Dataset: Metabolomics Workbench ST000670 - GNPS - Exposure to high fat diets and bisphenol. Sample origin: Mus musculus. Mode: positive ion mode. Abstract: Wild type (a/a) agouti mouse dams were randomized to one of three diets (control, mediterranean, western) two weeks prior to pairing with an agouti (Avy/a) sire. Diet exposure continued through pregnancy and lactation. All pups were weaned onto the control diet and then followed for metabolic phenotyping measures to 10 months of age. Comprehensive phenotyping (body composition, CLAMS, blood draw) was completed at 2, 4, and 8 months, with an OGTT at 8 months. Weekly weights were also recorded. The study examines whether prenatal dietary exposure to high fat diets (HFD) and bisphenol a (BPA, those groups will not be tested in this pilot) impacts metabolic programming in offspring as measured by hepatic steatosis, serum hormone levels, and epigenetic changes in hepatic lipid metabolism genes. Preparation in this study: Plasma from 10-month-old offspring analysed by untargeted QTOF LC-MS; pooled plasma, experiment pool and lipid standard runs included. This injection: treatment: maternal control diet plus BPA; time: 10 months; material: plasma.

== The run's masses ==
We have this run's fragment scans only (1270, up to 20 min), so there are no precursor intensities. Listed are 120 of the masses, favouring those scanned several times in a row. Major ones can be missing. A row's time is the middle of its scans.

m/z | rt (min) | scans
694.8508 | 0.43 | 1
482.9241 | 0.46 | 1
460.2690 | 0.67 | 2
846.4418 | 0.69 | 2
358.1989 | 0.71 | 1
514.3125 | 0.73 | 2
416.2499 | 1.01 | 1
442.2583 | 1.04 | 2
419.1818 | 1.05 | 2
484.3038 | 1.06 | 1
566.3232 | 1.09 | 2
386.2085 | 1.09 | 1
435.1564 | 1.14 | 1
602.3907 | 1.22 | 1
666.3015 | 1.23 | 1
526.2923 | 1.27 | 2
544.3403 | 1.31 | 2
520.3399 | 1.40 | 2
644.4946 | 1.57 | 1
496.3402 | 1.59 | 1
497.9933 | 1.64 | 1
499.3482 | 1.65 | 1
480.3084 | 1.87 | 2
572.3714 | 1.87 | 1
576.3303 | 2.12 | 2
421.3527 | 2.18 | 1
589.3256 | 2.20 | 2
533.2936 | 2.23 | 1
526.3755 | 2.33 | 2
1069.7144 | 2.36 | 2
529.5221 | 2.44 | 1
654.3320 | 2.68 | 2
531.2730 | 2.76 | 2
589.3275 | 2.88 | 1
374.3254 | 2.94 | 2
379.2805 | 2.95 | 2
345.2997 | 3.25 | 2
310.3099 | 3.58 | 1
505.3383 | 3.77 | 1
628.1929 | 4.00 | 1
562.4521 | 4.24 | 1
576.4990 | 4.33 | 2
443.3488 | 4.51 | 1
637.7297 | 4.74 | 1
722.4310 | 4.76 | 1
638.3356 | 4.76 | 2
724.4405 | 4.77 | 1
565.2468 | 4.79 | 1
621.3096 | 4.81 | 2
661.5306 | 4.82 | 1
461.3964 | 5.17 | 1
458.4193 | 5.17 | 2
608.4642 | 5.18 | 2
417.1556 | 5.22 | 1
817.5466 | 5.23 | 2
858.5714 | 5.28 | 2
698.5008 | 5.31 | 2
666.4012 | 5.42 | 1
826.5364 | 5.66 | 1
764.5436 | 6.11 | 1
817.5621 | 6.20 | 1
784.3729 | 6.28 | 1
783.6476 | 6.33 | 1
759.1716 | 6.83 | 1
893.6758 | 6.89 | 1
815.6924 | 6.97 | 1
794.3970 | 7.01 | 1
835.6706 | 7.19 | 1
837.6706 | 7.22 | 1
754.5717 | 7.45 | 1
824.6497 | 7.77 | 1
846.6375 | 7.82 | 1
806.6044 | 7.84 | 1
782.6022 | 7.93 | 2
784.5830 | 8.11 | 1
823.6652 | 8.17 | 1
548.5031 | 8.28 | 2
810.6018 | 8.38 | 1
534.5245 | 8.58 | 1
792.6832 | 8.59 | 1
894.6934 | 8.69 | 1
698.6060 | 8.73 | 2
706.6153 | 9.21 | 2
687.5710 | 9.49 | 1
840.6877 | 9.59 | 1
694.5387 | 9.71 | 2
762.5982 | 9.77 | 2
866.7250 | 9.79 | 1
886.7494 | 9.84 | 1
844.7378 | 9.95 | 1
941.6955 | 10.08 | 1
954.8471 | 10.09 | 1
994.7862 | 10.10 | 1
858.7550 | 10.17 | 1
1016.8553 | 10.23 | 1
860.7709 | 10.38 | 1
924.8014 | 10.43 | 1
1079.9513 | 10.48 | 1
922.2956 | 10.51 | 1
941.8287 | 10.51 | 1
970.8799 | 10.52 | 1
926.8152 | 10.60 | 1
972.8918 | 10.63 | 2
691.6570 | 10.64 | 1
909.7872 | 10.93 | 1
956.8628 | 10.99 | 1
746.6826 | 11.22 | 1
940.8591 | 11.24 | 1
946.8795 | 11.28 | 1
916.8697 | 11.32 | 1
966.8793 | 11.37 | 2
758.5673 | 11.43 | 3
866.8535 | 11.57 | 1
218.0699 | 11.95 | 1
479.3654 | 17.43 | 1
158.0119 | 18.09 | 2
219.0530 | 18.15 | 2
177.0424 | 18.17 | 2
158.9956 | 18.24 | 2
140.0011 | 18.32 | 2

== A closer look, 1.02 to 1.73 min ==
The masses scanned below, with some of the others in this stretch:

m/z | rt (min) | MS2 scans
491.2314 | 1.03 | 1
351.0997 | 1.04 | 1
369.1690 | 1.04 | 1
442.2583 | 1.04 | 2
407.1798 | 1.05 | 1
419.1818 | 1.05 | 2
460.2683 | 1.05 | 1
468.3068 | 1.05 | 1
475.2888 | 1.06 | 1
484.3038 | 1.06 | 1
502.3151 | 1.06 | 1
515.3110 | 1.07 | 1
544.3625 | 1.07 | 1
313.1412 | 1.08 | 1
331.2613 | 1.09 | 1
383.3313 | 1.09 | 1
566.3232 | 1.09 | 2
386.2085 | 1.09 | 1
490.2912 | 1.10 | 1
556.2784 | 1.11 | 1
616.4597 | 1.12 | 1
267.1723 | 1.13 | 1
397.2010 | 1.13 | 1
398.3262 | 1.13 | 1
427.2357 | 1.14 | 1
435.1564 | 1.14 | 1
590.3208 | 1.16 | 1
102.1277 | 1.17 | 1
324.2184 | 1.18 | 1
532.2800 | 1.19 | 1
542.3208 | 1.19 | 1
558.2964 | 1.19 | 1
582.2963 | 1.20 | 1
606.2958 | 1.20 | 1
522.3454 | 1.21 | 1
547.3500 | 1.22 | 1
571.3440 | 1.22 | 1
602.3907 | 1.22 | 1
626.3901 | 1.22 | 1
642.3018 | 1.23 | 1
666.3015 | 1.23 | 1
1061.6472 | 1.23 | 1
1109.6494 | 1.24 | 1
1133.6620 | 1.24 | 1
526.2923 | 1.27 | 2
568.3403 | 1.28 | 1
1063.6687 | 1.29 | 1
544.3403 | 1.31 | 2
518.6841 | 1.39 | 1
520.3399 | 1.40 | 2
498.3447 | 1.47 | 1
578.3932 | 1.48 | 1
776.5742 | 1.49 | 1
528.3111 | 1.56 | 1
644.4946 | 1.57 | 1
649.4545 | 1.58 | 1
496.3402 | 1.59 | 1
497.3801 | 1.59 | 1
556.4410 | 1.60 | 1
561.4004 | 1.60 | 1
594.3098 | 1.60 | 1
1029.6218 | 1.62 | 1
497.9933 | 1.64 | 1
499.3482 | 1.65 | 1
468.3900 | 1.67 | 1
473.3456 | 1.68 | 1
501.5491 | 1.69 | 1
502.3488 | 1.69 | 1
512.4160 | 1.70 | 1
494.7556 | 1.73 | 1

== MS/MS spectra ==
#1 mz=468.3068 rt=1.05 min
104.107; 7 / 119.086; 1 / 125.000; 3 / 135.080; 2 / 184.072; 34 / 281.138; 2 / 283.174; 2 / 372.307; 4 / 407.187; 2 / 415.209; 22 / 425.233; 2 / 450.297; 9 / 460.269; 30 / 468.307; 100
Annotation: LPC 14:0, C22H46NO7P, [M+H]+; lysophosphatidylcholine by its class-specific fragments.

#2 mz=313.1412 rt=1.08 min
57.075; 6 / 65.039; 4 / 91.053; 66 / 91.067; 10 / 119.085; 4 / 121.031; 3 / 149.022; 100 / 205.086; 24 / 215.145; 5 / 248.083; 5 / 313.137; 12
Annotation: Likely Benzyl butyl phthalate, CCCCOC(=O)c1ccccc1C(=O)OCc1ccccc1 or a close isomer (C19H20O4, [M+H]+). Class: Benzene and substituted derivatives.
Candidates for C19H20O4 [M+H]+, with the chance of each: Benzyl butyl phthalate, CCCCOC(=O)c1ccccc1C(=O)OCc1ccccc1, p=0.44; not listed, p=0.56

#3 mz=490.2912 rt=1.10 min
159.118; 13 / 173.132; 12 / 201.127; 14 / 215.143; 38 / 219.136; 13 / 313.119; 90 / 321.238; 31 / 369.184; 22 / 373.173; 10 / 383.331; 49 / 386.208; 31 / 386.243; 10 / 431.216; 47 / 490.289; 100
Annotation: Elutes with scan 1, and together they fit one molecule, C22H46NO7P, as [M+H]+ there and [M+Na]+ here. The ion is then C22H46NNaO7P+.

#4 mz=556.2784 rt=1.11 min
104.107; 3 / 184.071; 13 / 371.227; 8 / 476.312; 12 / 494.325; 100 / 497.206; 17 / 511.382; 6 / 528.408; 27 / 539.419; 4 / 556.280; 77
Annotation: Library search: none. Formula: undetermined. Precursor loses C3H9N to 497.206, HPO3 to 476.312.

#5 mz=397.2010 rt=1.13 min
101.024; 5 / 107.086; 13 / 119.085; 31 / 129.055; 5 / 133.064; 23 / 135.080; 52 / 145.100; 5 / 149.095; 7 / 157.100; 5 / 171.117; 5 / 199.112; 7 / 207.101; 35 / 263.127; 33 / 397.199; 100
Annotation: Ion formula probably C24H29O5+.
Candidates for C24H30O6 [M+H-H2O]+, with the chance of each: Dimethyldibenzylidene sorbitol, Cc1ccc(C2OC3COC(c4ccc(C)c(C)c4)OC3C(C(O)CO)O2)cc1C, p=0.10; Cc1cc(C)cc(C2OC3COC(c4cc(C)cc(C)c4)OC3C(C(O)CO)O2)c1, p=0.03; not listed, p=0.87

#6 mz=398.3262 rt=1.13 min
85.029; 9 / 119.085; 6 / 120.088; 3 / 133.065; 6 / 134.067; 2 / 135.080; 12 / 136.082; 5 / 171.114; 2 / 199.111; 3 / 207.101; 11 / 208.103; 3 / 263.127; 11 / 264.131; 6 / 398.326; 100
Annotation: Ion formula probably C23H44NO4+.

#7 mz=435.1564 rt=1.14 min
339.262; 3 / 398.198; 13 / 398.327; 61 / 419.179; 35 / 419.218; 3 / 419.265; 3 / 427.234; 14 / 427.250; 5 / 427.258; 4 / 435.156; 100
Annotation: Ion formula probably C24H28KO5+. This ion alone may not settle the call. Much of the strong signal is not assigned to this ion.

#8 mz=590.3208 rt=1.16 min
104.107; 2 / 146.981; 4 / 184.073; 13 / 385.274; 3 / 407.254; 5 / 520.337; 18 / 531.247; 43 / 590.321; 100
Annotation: Probably LPC 22:6, C30H50NO7P, as [M+Na]+.

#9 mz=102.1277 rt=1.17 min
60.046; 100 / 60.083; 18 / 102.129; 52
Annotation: Ion formula probably C6H16N+. Much of the strong signal is not assigned to this ion.

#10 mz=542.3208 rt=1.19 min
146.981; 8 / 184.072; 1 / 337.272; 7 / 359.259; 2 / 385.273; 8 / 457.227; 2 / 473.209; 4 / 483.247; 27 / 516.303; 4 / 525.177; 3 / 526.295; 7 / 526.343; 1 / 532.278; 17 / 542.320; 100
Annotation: A weak lead: LPC 18:2, C26H50NO7P, [M+Na]+.

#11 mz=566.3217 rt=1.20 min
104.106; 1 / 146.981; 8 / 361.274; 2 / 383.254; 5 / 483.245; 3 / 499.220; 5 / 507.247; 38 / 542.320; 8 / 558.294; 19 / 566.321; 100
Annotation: Likely formula C28H50NO7P ([M+Na]+, ion C28H50NNaO7P+). Class: Glycerophospholipids.

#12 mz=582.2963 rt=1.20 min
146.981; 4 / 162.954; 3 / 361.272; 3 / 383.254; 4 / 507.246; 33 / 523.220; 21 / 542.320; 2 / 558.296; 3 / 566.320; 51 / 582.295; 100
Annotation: The ion is C28H50KNO7P+. This ion alone may not settle the call.

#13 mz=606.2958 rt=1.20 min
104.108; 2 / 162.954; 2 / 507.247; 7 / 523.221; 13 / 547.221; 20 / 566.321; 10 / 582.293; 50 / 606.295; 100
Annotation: Comes out with scan 8, and together they fit one molecule, C30H50NO7P, as [M+Na]+ there and [M+K]+ here. So this ion is probably C30H50KNO7P+.

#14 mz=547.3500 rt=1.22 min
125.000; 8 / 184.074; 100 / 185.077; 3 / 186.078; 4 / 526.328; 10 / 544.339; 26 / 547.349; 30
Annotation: A weak lead: LPC 19:4, C27H48NO7P, [M+NH4]+.

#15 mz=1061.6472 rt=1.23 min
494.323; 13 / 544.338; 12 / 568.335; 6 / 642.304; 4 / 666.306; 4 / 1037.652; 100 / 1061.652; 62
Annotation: Ion formula probably C52H100N2NaO14P2+. This ion alone may not settle the call.

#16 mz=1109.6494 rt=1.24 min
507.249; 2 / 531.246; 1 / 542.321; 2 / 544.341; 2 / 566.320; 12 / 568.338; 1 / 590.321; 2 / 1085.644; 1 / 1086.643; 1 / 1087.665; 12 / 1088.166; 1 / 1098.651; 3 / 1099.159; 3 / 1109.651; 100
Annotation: The ion is C56H100N2NaO14P2+. This ion alone may not settle the call.

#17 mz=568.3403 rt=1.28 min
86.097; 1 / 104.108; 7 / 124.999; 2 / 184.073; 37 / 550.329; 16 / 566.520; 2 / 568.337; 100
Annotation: Fragments: 550.329 C30H49NO6P+, 184.073 C5H15NO4P+, 104.108 C5H14NO+. lysophosphatidylcholine; LPC 22:6; C30H50NO7P; [M+H]+.

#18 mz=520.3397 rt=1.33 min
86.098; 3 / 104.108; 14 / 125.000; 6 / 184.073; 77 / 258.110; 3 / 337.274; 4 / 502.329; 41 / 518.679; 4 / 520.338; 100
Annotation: Fragment formulas: 502.329 C26H49NO6P+, 337.274 C21H37O3+, 184.073 C5H15NO4P+, 125.000 C2H6O4P+, 104.108 C5H14NO+. lysophosphatidylcholine; LPC 18:2; C26H50NO7P; [M+H]+.

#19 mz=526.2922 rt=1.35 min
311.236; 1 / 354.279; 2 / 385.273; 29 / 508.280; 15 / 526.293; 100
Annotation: [M+H]+ of LPE 22:6, C27H44NO7P (rule-based lipid annotation).

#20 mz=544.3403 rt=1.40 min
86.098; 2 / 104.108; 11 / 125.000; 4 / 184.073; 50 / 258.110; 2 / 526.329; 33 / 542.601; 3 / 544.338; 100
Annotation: LPC 20:4, C28H50NO7P, [M+H]+; lysophosphatidylcholine by its class-specific fragments.

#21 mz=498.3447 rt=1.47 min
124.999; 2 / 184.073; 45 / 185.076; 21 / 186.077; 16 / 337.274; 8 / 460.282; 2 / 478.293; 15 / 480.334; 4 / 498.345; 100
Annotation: Ion formula probably C24H51NO7P+. What was isolated is the M+2 isotope of that ion.

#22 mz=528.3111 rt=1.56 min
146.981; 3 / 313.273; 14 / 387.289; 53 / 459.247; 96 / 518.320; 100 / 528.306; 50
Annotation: Peaks explained: 459.247 C23H40O7P+, 387.289 C25H39O3+, 313.273 C19H37O3+. Ion formula probably C27H47NO7P+. Class: Glycerophospholipids.

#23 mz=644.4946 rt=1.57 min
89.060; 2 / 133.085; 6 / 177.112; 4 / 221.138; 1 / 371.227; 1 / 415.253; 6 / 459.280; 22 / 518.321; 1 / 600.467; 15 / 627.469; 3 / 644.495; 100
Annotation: Likely formula C32H66O11 ([M+NH4]+, ion C32H70NO11+).
Candidates for C32H66O11 [M+NH4]+, with the chance of each: CCCCCCCCCCCCOCCOCCOCCOCCOCCOCCOCCOCCOCCOCCO, p=0.49; not listed, p=0.51

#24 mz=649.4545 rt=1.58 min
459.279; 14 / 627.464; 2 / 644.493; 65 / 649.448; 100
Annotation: Appears at about the same time as scan 23, and together they fit one molecule, C32H66O11, as [M+NH4]+ there and [M+Na]+ here. The ion is then C32H66NaO11+.

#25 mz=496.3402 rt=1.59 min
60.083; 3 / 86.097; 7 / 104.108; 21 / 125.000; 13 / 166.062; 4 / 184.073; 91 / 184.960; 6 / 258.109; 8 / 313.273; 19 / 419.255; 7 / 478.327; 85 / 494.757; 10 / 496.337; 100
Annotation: Assigned product ions: 478.327 C24H49NO6P+, 313.273 C19H37O3+, 258.109 C8H21NO6P+, 184.073 C5H15NO4P+, 125.000 C2H6O4P+, 104.108 C5H14NO+. LPC 16:0, C24H50NO7P, [M+H]+; lysophosphatidylcholine by its class-specific fragments.

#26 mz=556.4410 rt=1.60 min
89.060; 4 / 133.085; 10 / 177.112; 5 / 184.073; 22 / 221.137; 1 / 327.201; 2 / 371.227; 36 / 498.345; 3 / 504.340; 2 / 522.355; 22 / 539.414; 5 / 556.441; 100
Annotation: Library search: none. Formula: undetermined. Precursor loses NH3 to 539.414. Low-mass fragments fit 89.060 C4H9O2+.

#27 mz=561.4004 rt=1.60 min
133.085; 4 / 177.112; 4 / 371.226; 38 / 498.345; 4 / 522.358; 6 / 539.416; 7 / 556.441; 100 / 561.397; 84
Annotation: Peaks explained: 371.226 C16H35O9+, 177.112 C8H17O4+. Ion formula probably C28H58NaO9+.

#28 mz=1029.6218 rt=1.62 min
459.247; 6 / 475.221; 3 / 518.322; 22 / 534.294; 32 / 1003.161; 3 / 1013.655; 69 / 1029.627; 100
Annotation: Elutes with scan 25, and together they fit one molecule, C24H50NO7P, as [M+H]+ there and [2M+K]+ here. So this ion is probably C48H100KN2O14P2+.

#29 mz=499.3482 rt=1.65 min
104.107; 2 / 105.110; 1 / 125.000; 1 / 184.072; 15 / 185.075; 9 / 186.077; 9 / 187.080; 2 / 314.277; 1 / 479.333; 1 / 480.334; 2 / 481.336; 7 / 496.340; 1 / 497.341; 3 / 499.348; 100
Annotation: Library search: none. Candidate ion formulas, none certain: C23H52N2O7P+, score 0.24. Precursor loses H2O to 481.336. Low-mass fragments fit 104.107 C5H14NO+. Possible markers: 104.107 (choline).

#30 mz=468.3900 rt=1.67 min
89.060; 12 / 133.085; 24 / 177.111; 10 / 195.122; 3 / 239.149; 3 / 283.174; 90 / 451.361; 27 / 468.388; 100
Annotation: Peaks explained: 451.361 C24H51O7+, 283.174 C12H27O7+. Likely formula C24H50O7 ([M+NH4]+, ion C24H54NO7+). Class: Organooxygen compounds.
Candidates for C24H50O7 [M+NH4]+, with the chance of each: Hexaethylene glycol monododecyl ether, CCCCCCCCCCCCOCCOCCOCCOCCOCCOCCO, p=0.45; CCCCCCCCCCC(C)OCCOCCOCCOCCOCCOCCO (in silico), p=0.04; CCCCCCCC(CCCC)OCCOCCOCCOCCOCCOCCO, p=0.03; not listed, p=0.48

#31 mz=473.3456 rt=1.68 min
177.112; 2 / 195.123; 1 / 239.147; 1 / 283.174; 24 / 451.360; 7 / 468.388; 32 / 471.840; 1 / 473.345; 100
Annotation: Elutes with scan 30, and together they fit one molecule, C24H50O7, as [M+NH4]+ there and [M+Na]+ here. So this ion is probably C24H50NaO7+.

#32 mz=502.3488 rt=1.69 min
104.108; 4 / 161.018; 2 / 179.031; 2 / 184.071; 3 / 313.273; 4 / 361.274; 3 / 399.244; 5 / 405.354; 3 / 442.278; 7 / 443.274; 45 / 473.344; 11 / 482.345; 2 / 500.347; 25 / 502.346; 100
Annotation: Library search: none. Formula: undetermined. Precursor loses C3H9N to 443.274. Low-mass fragments fit 104.108 C5H14NO+.

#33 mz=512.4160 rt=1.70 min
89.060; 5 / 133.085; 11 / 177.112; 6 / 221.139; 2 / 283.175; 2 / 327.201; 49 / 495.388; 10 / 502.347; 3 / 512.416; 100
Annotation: Fragments: 327.201 C14H31O8+, 133.085 C6H13O3+. Likely formula C26H54O8 ([M+NH4]+, ion C26H58NO8+).
Candidates for C26H54O8 [M+NH4]+, with the chance of each: Dodecylheptaglycol, CCCCCCCCCCCCOCCOCCOCCOCCOCCOCCOCCO, p=0.18; CCCCCCCCCCC(C)OCCOCCOCCOCCOCCOCCOCCO (in silico), p=0.07; CCCCCCCC(CCCC)OCCOCCOCCOCCOCCOCCOCCO, p=0.06; not listed, p=0.69

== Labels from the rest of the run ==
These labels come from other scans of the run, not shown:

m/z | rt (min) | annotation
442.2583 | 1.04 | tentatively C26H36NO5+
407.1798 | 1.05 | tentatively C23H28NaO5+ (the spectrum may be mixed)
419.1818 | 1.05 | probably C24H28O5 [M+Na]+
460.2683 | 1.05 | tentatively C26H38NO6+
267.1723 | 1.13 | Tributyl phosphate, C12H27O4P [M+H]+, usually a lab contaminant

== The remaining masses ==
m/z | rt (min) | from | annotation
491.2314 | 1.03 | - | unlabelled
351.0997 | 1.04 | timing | probably [M+K]+ of the molecule that gives 313.1412 (likely Benzyl butyl phthalate or an isomer), usually a lab contaminant
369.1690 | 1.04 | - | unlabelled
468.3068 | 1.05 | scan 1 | LPC 14:0, C22H46NO7P [M+H]+
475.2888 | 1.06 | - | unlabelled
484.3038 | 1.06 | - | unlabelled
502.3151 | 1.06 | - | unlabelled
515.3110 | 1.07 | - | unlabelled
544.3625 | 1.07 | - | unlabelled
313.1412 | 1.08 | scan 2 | likely Benzyl butyl phthalate or an isomer, C19H20O4 [M+H]+, usually a lab contaminant
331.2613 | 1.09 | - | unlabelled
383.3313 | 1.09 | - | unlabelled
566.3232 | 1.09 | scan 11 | probably C28H50NO7P [M+Na]+
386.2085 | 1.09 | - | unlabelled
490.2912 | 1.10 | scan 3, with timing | probably [M+Na]+ of the molecule that gives 468.3068 (LPC 14:0)
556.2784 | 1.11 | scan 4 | unlabelled
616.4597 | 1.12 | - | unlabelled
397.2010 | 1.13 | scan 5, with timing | probably [M+H]+ of the molecule that gives 419.1818 (C24H28O5)
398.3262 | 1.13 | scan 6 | tentatively C23H44NO4+
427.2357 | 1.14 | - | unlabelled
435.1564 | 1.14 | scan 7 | tentatively C24H28KO5+ (the spectrum may be mixed)
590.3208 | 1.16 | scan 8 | likely LPC 22:6, C30H50NO7P [M+Na]+
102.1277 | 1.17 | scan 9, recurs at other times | tentatively C6H16N+ (the spectrum may be mixed) (perhaps background, or a peak's tail)
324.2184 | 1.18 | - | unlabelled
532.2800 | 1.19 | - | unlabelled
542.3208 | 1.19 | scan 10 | tentatively LPC 18:2, C26H50NO7P [M+Na]+
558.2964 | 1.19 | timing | probably [M+K]+ of the molecule that gives 542.3208 (tentatively LPC 18:2)
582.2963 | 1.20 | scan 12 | probably C28H50KNO7P+
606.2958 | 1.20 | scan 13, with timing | probably [M+K]+ of the molecule that gives 568.3403 (LPC 22:6)
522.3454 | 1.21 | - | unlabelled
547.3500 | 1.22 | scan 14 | tentatively LPC 19:4, C27H48NO7P [M+NH4]+
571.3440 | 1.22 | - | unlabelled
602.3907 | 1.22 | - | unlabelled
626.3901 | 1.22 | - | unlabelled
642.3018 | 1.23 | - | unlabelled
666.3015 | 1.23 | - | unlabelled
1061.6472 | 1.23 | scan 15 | tentatively C52H100N2NaO14P2+
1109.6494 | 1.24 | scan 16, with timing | probably [2M+Na]+ of the molecule that gives 544.3403 (LPC 20:4)
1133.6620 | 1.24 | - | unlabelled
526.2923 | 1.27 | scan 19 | LPE 22:6, C27H44NO7P [M+H]+
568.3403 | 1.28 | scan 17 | LPC 22:6, C30H50NO7P [M+H]+
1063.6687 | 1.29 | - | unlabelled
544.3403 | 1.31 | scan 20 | LPC 20:4, C28H50NO7P [M+H]+
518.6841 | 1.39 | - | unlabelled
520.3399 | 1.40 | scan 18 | LPC 18:2, C26H50NO7P [M+H]+
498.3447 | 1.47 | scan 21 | perhaps an isotope peak of C24H51NO7P+
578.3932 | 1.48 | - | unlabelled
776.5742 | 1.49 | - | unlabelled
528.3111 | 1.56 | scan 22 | tentatively C27H47NO7P+
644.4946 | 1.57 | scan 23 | probably C32H66O11 [M+NH4]+
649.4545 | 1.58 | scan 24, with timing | probably [M+Na]+ of the molecule that gives 644.4946 (C32H66O11)
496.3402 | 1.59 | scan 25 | LPC 16:0, C24H50NO7P [M+H]+
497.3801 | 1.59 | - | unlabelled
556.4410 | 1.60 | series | probably an ethoxylated polymer, one of a series with steps of C2H4O
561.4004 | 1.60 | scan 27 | tentatively C28H58NaO9+
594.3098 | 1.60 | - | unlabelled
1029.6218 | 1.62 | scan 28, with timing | probably [2M+K]+ of the molecule that gives 496.3402 (LPC 16:0)
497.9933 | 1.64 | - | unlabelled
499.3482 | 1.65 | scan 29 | unlabelled
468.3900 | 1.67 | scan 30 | probably C24H50O7 [M+NH4]+, in a PEG-type series, so probably a contaminant
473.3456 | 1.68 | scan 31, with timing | probably [M+Na]+ of the molecule that gives 468.3900 (C24H50O7), in a PEG-type series, so probably a contaminant
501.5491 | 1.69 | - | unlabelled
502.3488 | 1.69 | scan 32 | unlabelled
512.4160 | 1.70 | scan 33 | probably C26H54O8 [M+NH4]+, in a PEG-type series, so probably a contaminant
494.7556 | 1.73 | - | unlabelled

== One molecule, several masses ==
- At 1.05 min, 2 masses probably come from one molecule, C24H28O5: 419.1818 [M+Na]+ and 397.2010 [M+H]+.
- At 1.05 min, 2 masses probably come from one molecule, LPC 14:0 (C22H46NO7P): 468.3068 [M+H]+ and 490.2912 [M+Na]+.
- At 1.08 min, 2 masses probably come from one molecule, likely Benzyl butyl phthalate or an isomer (C19H20O4), usually a lab contaminant: 313.1412 [M+H]+ and 351.0997 [M+K]+.
- At 1.19 min, 2 masses probably come from one molecule, tentatively LPC 18:2 (C26H50NO7P): 542.3208 [M+Na]+ and 558.2964 [M+K]+.
- At 1.28 min, 2 masses probably come from one molecule, LPC 22:6 (C30H50NO7P): 568.3403 [M+H]+ and 606.2958 [M+K]+.
- At 1.31 min, 2 masses probably come from one molecule, LPC 20:4 (C28H50NO7P): 544.3403 [M+H]+ and 1109.6494 [2M+Na]+.
- At 1.57 min, 2 masses probably come from one molecule, C32H66O11: 644.4946 [M+NH4]+ and 649.4545 [M+Na]+.
- At 1.59 min, 2 masses probably come from one molecule, LPC 16:0 (C24H50NO7P): 496.3402 [M+H]+ and 1029.6218 [2M+K]+.
- At 1.67 min, 2 masses probably come from one molecule, C24H50O7, in a PEG-type series, so probably a contaminant: 468.3900 [M+NH4]+ and 473.3456 [M+Na]+.